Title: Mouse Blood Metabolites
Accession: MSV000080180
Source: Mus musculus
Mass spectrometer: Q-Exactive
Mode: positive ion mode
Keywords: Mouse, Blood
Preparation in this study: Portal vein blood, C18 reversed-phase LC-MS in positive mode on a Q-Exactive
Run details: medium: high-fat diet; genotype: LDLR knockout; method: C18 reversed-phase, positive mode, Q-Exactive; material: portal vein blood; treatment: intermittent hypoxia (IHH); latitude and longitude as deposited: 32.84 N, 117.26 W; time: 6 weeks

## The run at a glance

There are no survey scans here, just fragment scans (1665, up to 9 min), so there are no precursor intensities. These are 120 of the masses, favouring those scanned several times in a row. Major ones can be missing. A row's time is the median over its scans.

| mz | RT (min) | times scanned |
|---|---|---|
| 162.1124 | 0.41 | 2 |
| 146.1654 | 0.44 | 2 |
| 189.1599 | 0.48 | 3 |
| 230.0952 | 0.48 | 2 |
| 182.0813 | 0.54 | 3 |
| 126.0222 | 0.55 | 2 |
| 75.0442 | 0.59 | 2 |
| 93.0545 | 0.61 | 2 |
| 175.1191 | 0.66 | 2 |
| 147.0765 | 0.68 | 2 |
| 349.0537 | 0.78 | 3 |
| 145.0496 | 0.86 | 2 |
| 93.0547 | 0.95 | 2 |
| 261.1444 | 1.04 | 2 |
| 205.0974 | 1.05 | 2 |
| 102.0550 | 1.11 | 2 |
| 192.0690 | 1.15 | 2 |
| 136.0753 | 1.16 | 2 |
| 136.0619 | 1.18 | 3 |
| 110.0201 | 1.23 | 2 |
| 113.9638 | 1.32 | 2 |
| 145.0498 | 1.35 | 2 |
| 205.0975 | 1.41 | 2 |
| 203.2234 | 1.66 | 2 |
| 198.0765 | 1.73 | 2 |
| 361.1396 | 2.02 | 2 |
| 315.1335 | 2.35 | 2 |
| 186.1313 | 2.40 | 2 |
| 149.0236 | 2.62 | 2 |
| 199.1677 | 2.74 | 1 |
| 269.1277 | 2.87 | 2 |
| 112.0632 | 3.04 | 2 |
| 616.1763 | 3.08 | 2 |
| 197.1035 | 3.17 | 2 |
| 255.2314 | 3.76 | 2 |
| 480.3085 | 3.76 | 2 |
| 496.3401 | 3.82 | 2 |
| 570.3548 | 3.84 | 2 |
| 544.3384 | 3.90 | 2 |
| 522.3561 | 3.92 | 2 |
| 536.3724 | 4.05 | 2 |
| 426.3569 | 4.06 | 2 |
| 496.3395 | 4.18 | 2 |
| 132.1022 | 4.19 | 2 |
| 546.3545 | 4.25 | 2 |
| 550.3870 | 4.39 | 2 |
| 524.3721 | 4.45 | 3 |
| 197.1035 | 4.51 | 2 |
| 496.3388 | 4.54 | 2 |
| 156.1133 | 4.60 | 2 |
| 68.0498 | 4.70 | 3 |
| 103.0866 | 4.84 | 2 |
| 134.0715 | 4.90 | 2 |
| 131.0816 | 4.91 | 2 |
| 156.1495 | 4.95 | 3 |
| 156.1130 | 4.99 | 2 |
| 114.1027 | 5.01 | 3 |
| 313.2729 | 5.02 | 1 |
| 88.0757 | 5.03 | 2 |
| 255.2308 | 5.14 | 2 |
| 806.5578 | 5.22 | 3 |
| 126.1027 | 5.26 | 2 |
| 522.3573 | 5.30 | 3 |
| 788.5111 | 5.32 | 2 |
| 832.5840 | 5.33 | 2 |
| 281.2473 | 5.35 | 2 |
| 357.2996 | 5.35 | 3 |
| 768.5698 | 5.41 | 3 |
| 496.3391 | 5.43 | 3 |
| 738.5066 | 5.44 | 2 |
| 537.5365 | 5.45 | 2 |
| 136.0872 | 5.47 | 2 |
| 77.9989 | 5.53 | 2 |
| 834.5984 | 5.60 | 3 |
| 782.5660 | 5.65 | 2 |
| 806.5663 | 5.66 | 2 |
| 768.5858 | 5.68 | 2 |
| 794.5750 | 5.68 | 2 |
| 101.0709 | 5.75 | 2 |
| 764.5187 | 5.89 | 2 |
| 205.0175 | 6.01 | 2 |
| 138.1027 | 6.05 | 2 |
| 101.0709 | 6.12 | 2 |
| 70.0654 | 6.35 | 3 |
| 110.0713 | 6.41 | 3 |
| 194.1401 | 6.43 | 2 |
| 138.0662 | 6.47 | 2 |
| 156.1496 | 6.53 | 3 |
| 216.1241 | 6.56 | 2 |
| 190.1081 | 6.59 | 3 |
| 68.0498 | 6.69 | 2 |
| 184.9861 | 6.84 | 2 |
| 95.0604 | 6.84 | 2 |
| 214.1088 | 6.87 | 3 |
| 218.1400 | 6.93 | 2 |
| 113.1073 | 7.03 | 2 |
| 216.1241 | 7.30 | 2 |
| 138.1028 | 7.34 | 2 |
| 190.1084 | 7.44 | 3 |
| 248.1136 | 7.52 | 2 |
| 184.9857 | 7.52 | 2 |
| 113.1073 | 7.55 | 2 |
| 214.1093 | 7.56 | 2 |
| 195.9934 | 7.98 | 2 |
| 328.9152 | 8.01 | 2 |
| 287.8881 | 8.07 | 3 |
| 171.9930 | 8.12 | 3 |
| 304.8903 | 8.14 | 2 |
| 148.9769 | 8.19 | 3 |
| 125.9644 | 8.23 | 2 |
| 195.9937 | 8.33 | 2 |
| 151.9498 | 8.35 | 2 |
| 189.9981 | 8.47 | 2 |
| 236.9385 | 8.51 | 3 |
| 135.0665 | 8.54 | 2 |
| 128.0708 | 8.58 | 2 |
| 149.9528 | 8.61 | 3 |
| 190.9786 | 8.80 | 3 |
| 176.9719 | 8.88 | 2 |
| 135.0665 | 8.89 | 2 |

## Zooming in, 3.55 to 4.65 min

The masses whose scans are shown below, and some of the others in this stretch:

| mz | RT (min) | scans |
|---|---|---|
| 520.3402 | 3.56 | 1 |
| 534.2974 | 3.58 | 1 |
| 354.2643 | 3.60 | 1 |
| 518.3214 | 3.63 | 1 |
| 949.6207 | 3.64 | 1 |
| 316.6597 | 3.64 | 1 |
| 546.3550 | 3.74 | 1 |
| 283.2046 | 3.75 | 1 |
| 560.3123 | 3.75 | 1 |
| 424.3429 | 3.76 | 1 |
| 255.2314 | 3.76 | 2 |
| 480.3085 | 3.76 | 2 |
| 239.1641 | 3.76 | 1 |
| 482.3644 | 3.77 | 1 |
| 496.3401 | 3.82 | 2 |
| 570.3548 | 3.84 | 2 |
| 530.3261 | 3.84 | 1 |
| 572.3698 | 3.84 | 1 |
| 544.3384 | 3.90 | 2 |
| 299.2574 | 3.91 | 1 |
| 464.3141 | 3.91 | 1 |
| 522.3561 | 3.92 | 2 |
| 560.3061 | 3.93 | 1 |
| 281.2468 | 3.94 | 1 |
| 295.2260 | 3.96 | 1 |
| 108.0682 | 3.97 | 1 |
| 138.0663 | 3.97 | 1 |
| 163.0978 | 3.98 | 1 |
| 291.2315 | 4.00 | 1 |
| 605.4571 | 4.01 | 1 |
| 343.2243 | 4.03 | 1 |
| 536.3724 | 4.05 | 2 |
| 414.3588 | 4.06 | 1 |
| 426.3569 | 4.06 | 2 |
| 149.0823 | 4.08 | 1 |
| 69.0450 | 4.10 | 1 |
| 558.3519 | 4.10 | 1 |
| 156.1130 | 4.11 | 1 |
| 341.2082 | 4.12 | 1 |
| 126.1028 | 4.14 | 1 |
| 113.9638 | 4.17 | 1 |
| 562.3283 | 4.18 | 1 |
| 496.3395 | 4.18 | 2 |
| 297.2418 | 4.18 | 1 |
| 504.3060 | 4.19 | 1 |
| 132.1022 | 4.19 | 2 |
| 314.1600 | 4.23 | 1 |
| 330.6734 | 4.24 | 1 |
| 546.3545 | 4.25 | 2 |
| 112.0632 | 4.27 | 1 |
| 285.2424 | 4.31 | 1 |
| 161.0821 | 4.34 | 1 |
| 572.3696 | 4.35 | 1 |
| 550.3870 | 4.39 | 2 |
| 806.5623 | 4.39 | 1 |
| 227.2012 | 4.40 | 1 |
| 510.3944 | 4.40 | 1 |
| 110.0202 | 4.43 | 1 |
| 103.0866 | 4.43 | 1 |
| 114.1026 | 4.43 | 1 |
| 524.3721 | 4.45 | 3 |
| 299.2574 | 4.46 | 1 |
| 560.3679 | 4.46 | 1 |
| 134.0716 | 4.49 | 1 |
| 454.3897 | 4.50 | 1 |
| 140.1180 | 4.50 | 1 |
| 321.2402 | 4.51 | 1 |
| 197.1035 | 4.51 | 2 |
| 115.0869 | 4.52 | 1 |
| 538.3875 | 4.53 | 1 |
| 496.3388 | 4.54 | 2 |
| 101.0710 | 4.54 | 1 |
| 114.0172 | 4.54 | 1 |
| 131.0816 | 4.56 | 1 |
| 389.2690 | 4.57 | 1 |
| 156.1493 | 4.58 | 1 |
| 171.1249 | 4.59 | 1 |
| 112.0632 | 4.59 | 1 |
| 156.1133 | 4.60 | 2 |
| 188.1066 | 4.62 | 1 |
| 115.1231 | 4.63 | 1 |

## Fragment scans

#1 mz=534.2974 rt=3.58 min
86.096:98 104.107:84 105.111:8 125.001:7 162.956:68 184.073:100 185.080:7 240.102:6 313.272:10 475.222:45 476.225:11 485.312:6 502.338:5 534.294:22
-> Precursor loses C3H9N to 475.222. Probably LPC 16:0 or its isomer PC O-16:0, C24H50NO7P, as [M+K]+.

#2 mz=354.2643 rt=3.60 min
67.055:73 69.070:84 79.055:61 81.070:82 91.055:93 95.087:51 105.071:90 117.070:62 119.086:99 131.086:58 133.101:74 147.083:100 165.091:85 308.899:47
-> Likely formula C20H32O4 ([M+NH4]+, ion C20H36NO4+).

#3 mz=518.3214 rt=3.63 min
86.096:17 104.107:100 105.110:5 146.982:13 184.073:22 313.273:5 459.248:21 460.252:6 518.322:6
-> Comes out with scan 1, and the two masses fit one molecule, C24H50NO7P, as [M+K]+ there and [M+Na]+ here. [M+Na]+ of LPC 16:0, C24H50NO7P; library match, given at the level the spectrum supports. Branching and the place of the chain on the backbone are not determined.

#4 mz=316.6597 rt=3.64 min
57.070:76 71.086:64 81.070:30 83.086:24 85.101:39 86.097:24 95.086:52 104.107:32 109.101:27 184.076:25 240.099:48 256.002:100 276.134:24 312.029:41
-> Fragments with one fitting formula: 104.107 C5H14NO+, 95.086 C7H11+, 85.101 C6H13+, 71.086 C5H11+, 57.070 C4H9+. No confident formula. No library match.

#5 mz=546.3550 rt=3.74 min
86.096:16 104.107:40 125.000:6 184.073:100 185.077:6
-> Probably LPC 20:3, C28H52NO7P, as [M+H]+.

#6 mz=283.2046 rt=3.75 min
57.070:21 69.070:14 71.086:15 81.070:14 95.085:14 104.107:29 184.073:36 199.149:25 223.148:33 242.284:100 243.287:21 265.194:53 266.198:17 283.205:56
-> Precursor loses H2O to 265.194. Fragments with one fitting formula: 104.107 C5H14NO+, 95.085 C7H11+, 81.070 C6H9+, 71.086 C5H11+, 57.070 C4H9+. No confident formula. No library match.

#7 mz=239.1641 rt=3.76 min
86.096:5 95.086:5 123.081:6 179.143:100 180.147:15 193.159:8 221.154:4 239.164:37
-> Precursor loses C2H4O2 to 179.143. [M+H]+ of C14H22O3; a weak lead is 3,4-Dimethyl-5-pentyl-2-furanpropanoic acid, CCCCCc1oc(CCC(=O)O)c(C)c1C or something close to it.
Structure candidates for C14H22O3 [M+H]+, most likely first: 43% 3,4-Dimethyl-5-pentyl-2-furanpropanoic acid, CCCCCc1oc(CCC(=O)O)c(C)c1C; 57% none of these

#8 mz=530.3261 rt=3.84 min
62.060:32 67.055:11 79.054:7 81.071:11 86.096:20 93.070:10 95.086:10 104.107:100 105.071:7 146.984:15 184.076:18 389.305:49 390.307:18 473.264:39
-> Precursor loses C2H8NO4P to 389.305. Composition C27H49NO7P+; not identified further. A better scan would help confirm this.

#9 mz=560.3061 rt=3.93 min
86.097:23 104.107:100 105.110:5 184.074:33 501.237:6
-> Probably LPC 18:1, C26H52NO7P, as [M+K]+.

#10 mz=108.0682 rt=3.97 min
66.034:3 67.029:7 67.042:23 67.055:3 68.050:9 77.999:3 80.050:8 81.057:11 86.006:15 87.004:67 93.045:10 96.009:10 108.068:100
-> Precursor loses HCN to 81.057. Fragments with one fitting formula: 80.050 C5H6N+, 68.050 C4H6N+, 67.029 C3H3N2+. No confident formula. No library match.

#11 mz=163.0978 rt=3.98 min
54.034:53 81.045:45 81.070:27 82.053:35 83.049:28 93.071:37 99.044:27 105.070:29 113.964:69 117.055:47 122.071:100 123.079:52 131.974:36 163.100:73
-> Precursor loses C2H6O to 117.055. Fragments with one fitting formula: 117.055 C5H9O3+, 105.070 C8H9+, 81.045 C4H5N2+, 54.034 C3H4N+. No confident formula. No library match.

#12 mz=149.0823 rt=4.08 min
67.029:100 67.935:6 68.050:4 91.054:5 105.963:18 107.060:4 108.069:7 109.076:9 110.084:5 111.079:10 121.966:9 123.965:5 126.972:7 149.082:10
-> Likely formula C7H8N4 ([M+H]+, ion C7H9N4+).
Structure candidates for C7H8N4 [M+H]+, most likely first: 40% (2,6-dimethylpyrimidin-4-yl)cyanamide, Cc1cc(NC#N)nc(C)n1; 14% (4,6-Dimethylpyrimidin-2-yl)cyanamide, Cc1cc(C)nc(NC#N)n1; 10% 5,7-dimethyl-[1,2,4]triazolo[1,5-a]pyrimidine, Cc1cc(C)n2ncnc2n1; 36% none of these

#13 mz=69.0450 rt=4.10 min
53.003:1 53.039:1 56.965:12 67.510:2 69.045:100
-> Tentative composition C3H5N2+.

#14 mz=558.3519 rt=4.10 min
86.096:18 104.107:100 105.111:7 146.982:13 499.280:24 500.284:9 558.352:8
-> Precursor loses C3H9N to 499.280. Tentatively the lipid LPC 19:1 (C27H54NO7P, [M+Na]+).

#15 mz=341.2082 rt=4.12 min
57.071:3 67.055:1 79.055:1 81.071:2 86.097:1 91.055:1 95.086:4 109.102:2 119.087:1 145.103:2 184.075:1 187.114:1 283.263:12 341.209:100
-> Likely formula C20H30O3 ([M+Na]+, ion C20H30NaO3+). A better scan would help confirm this.

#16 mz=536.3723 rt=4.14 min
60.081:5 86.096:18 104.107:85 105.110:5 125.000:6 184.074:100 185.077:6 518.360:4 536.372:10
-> Elutes with scan 14, and together they fit one molecule, C27H54NO7P, as [M+Na]+ there and [M+H]+ here. [M+H]+ of LPC 19:1, C27H54NO7P (rule-based lipid annotation).

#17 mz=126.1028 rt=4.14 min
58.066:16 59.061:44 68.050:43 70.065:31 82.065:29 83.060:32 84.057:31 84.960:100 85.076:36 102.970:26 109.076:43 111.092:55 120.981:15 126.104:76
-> Precursor loses NH3 to 109.076, C3H6 to 84.057. Fragments with one fitting formula: 111.092 C6H11N2+, 109.076 C6H9N2+, 85.076 C4H9N2+, 68.050 C4H6N+, 59.061 C2H7N2+. No confident formula. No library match.

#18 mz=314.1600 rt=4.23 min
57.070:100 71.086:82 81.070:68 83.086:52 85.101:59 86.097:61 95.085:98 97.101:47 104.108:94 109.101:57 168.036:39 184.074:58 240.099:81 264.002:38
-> Fragments with one fitting formula: 104.108 C5H14NO+, 95.085 C7H11+, 81.070 C6H9+, 71.086 C5H11+, 57.070 C4H9+. Tentative formulas, best first: C15H24NO6+, score 0.48. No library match.

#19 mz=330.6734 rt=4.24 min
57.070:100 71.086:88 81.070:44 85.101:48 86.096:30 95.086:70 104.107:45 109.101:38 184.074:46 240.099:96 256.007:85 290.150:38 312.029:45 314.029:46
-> Fragments with one fitting formula: 104.107 C5H14NO+, 95.086 C7H11+, 85.101 C6H13+, 71.086 C5H11+, 57.070 C4H9+. No confident formula. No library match.

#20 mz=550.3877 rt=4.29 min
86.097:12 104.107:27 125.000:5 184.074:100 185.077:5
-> Level 3: LPC 20:1 | C28H56NO7P | [M+H]+. The chain is known only by its carbons and double bonds.

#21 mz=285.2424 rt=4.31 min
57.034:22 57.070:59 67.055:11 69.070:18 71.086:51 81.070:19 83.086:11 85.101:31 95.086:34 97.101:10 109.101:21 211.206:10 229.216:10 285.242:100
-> Tentative composition C17H33O3+.

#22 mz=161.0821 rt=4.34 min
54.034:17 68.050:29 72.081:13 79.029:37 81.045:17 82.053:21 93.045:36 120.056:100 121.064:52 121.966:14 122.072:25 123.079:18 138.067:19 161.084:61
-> Fragments with one fitting formula: 81.045 C4H5N2+, 54.034 C3H4N+. Tentative formulas, best first: C8H9N4+, score 0.82. Top candidate: [M+H]+ of C8H8N4. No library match.

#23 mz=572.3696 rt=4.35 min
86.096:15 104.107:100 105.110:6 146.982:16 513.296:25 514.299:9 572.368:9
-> Comes out with scan 20, and the two masses fit one molecule, C28H56NO7P, as [M+H]+ there and [M+Na]+ here. The ion is then C28H56NNaO7P+.

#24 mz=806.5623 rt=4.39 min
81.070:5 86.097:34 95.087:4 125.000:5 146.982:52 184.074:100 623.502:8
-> Tentative composition C44H82NNaO8P+. A better scan would help confirm this.

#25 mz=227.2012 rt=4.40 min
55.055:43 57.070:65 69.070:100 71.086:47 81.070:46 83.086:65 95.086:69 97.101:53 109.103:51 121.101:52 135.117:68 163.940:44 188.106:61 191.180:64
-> Composition C14H27O2+; not identified further.

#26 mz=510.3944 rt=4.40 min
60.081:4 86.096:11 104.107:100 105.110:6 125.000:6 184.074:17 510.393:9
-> [M+H]+ of LPC O-18:0, C26H56NO6P; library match, given at the level the spectrum supports. Branching and the place of the chain on the backbone are not determined.

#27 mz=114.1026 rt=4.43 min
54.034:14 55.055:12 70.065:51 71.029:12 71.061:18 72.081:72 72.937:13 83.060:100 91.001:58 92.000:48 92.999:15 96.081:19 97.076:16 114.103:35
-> Precursor loses NH3 to 97.076, CH5N to 83.060. Likely formula C5H11N3 ([M+H]+, ion C5H12N3+).

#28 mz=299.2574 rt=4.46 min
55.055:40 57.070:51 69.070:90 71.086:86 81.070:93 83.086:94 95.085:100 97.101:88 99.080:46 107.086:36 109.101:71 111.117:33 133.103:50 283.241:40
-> Composition C18H35O3+; not identified further.

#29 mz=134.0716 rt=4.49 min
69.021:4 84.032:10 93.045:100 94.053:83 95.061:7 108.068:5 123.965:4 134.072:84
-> Composition C7H8N3+; not identified further.

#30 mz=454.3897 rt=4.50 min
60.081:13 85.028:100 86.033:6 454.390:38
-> Composition C27H52NO4+; not identified further.

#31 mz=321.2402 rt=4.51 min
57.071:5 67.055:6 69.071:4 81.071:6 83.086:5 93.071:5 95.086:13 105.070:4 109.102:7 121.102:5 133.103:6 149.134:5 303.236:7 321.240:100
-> Composition C18H34NaO3+; not identified further. Another ion of the same compound would help confirm this.

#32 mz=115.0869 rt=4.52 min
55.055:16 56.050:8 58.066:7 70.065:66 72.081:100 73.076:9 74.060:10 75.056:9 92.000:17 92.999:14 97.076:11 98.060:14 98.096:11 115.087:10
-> Composition C5H11N2O+; not identified further.

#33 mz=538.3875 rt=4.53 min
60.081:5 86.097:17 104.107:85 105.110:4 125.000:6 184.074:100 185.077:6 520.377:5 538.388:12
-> Level 3: LPC 19:0 | C27H56NO7P | [M+H]+. Branching and the place of the chain on the backbone are not determined.

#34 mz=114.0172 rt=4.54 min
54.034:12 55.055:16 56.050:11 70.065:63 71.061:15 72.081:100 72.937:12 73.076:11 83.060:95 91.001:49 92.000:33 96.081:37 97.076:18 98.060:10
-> Fragments with one fitting formula: 54.034 C3H4N+. No confident formula. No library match.

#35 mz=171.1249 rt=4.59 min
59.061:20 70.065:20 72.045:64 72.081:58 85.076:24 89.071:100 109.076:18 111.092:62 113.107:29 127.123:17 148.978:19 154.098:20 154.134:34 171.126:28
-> Composition C7H15N4O+; not identified further.

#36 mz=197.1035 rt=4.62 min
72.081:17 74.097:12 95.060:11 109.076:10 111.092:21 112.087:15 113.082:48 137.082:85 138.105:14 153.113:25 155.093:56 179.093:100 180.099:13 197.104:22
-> Likely formula C8H12N4O2 ([M+H]+, ion C8H13N4O2+).

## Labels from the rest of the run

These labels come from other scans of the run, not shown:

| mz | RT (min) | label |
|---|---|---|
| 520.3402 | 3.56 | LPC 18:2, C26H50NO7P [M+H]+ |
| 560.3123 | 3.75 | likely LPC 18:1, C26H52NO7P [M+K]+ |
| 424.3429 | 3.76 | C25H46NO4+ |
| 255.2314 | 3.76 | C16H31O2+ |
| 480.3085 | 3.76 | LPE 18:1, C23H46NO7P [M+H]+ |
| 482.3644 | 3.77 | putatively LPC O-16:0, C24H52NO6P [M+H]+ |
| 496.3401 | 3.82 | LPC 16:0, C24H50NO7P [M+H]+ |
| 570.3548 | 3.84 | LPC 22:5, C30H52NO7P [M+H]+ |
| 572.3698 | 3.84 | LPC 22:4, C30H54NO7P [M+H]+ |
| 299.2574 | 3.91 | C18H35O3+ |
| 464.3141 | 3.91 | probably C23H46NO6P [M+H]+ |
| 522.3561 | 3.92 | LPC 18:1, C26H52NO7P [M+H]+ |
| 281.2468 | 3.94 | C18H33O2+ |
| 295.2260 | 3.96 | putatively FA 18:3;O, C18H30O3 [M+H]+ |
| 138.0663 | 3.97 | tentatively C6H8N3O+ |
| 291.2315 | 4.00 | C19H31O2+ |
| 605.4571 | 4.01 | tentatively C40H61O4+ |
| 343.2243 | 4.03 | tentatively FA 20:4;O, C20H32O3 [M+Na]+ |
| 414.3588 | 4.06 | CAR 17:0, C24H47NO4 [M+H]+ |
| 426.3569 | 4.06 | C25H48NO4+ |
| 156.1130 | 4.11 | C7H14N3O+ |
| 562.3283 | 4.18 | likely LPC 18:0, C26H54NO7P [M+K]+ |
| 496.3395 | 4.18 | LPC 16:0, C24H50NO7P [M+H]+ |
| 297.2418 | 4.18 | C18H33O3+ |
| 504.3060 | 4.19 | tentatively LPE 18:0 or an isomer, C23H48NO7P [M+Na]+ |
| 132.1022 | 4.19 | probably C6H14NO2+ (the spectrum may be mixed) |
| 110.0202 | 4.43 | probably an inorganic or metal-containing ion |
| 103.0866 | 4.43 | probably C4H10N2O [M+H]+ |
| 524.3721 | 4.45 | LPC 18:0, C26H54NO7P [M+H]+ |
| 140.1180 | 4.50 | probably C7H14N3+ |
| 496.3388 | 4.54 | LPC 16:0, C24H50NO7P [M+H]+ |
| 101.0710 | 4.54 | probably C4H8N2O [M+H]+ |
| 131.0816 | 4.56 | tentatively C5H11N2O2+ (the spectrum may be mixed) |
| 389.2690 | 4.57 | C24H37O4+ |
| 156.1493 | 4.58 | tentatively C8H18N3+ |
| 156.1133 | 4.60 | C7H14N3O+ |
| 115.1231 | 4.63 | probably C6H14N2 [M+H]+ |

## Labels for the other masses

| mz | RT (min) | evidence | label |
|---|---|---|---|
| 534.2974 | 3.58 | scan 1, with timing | probably [M+K]+ of the molecule that gives 518.3214 (putatively LPC 16:0) |
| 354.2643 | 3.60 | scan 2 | probably C20H32O4 [M+NH4]+ |
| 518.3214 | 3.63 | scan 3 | putatively LPC 16:0, C24H50NO7P [M+Na]+ |
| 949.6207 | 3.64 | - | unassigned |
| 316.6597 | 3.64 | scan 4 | unassigned |
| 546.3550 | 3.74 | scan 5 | likely LPC 20:3, C28H52NO7P [M+H]+ |
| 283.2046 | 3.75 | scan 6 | unassigned |
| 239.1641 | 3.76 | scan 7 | tentatively 3,4-Dimethyl-5-pentyl-2-furanpropanoic acid or an isomer, C14H22O3 [M+H]+ |
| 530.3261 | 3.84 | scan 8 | probably C27H49NO7P+ |
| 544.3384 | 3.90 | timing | probably [M+Na]+ of the molecule that gives 522.3561 (LPC 18:1) |
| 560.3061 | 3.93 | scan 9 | likely LPC 18:1, C26H52NO7P [M+K]+ |
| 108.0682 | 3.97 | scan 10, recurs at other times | unassigned (perhaps background, or a peak's tail) |
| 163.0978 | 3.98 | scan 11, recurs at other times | unassigned (perhaps background, or a peak's tail) |
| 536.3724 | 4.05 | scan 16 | LPC 19:1, C27H54NO7P [M+H]+ |
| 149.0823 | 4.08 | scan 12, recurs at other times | probably C7H8N4 [M+H]+ (perhaps background, or a peak's tail) |
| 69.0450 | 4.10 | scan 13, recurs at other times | tentatively C3H5N2+ (perhaps background, or a peak's tail) |
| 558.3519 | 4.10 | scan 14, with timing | probably [M+Na]+ of the molecule that gives 536.3724 (LPC 19:1) |
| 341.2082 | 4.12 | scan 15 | probably C20H30O3 [M+Na]+ |
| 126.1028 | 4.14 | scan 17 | unassigned |
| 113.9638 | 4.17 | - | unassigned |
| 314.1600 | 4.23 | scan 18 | unassigned |
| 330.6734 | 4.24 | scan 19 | unassigned |
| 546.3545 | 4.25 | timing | probably [M+Na]+ of the molecule that gives 562.3283 (likely LPC 18:0) |
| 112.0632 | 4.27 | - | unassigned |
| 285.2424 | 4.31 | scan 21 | tentatively C17H33O3+ |
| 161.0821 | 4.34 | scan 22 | unassigned |
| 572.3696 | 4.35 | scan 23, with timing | probably [M+Na]+ of the molecule that gives 550.3870 (LPC 20:1) |
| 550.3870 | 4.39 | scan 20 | LPC 20:1, C28H56NO7P [M+H]+ |
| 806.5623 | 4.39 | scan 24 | tentatively C44H82NNaO8P+ |
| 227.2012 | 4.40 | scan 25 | C14H27O2+ |
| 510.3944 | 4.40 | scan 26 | putatively LPC O-18:0, C26H56NO6P [M+H]+ |
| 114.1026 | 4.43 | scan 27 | probably C5H11N3 [M+H]+ |
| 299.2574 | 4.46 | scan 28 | C18H35O3+ |
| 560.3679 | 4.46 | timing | probably [M+Na]+ of the molecule that gives 538.3875 (LPC 19:0) |
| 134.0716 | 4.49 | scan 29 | C7H8N3+ |
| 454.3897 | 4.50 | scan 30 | C27H52NO4+ |
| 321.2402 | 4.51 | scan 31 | probably C18H34NaO3+ |
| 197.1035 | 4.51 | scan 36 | probably C8H12N4O2 [M+H]+ |
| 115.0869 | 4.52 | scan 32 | C5H11N2O+ |
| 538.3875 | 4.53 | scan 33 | LPC 19:0, C27H56NO7P [M+H]+ |
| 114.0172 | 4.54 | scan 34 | unassigned |
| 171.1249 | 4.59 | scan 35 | C7H15N4O+ |
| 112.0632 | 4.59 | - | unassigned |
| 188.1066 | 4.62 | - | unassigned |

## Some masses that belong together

- At 3.63 min, 2 masses probably come from one molecule, putatively LPC 16:0 (C24H50NO7P): 518.3214 [M+Na]+ and 534.2974 [M+K]+.
- At 3.92 min, 2 masses probably come from one molecule, LPC 18:1 (C26H52NO7P): 522.3561 [M+H]+ and 544.3384 [M+Na]+.
- At 4.05 min, 2 masses probably come from one molecule, LPC 19:1 (C27H54NO7P): 536.3724 [M+H]+ and 558.3519 [M+Na]+.
- At 4.18 min, 2 masses probably come from one molecule, likely LPC 18:0 (C26H54NO7P): 562.3283 [M+K]+ and 546.3545 [M+Na]+.
- At 4.39 min, 2 masses probably come from one molecule, LPC 20:1 (C28H56NO7P): 550.3870 [M+H]+ and 572.3696 [M+Na]+.
- At 4.53 min, 2 masses probably come from one molecule, LPC 19:0 (C27H56NO7P): 538.3875 [M+H]+ and 560.3679 [M+Na]+.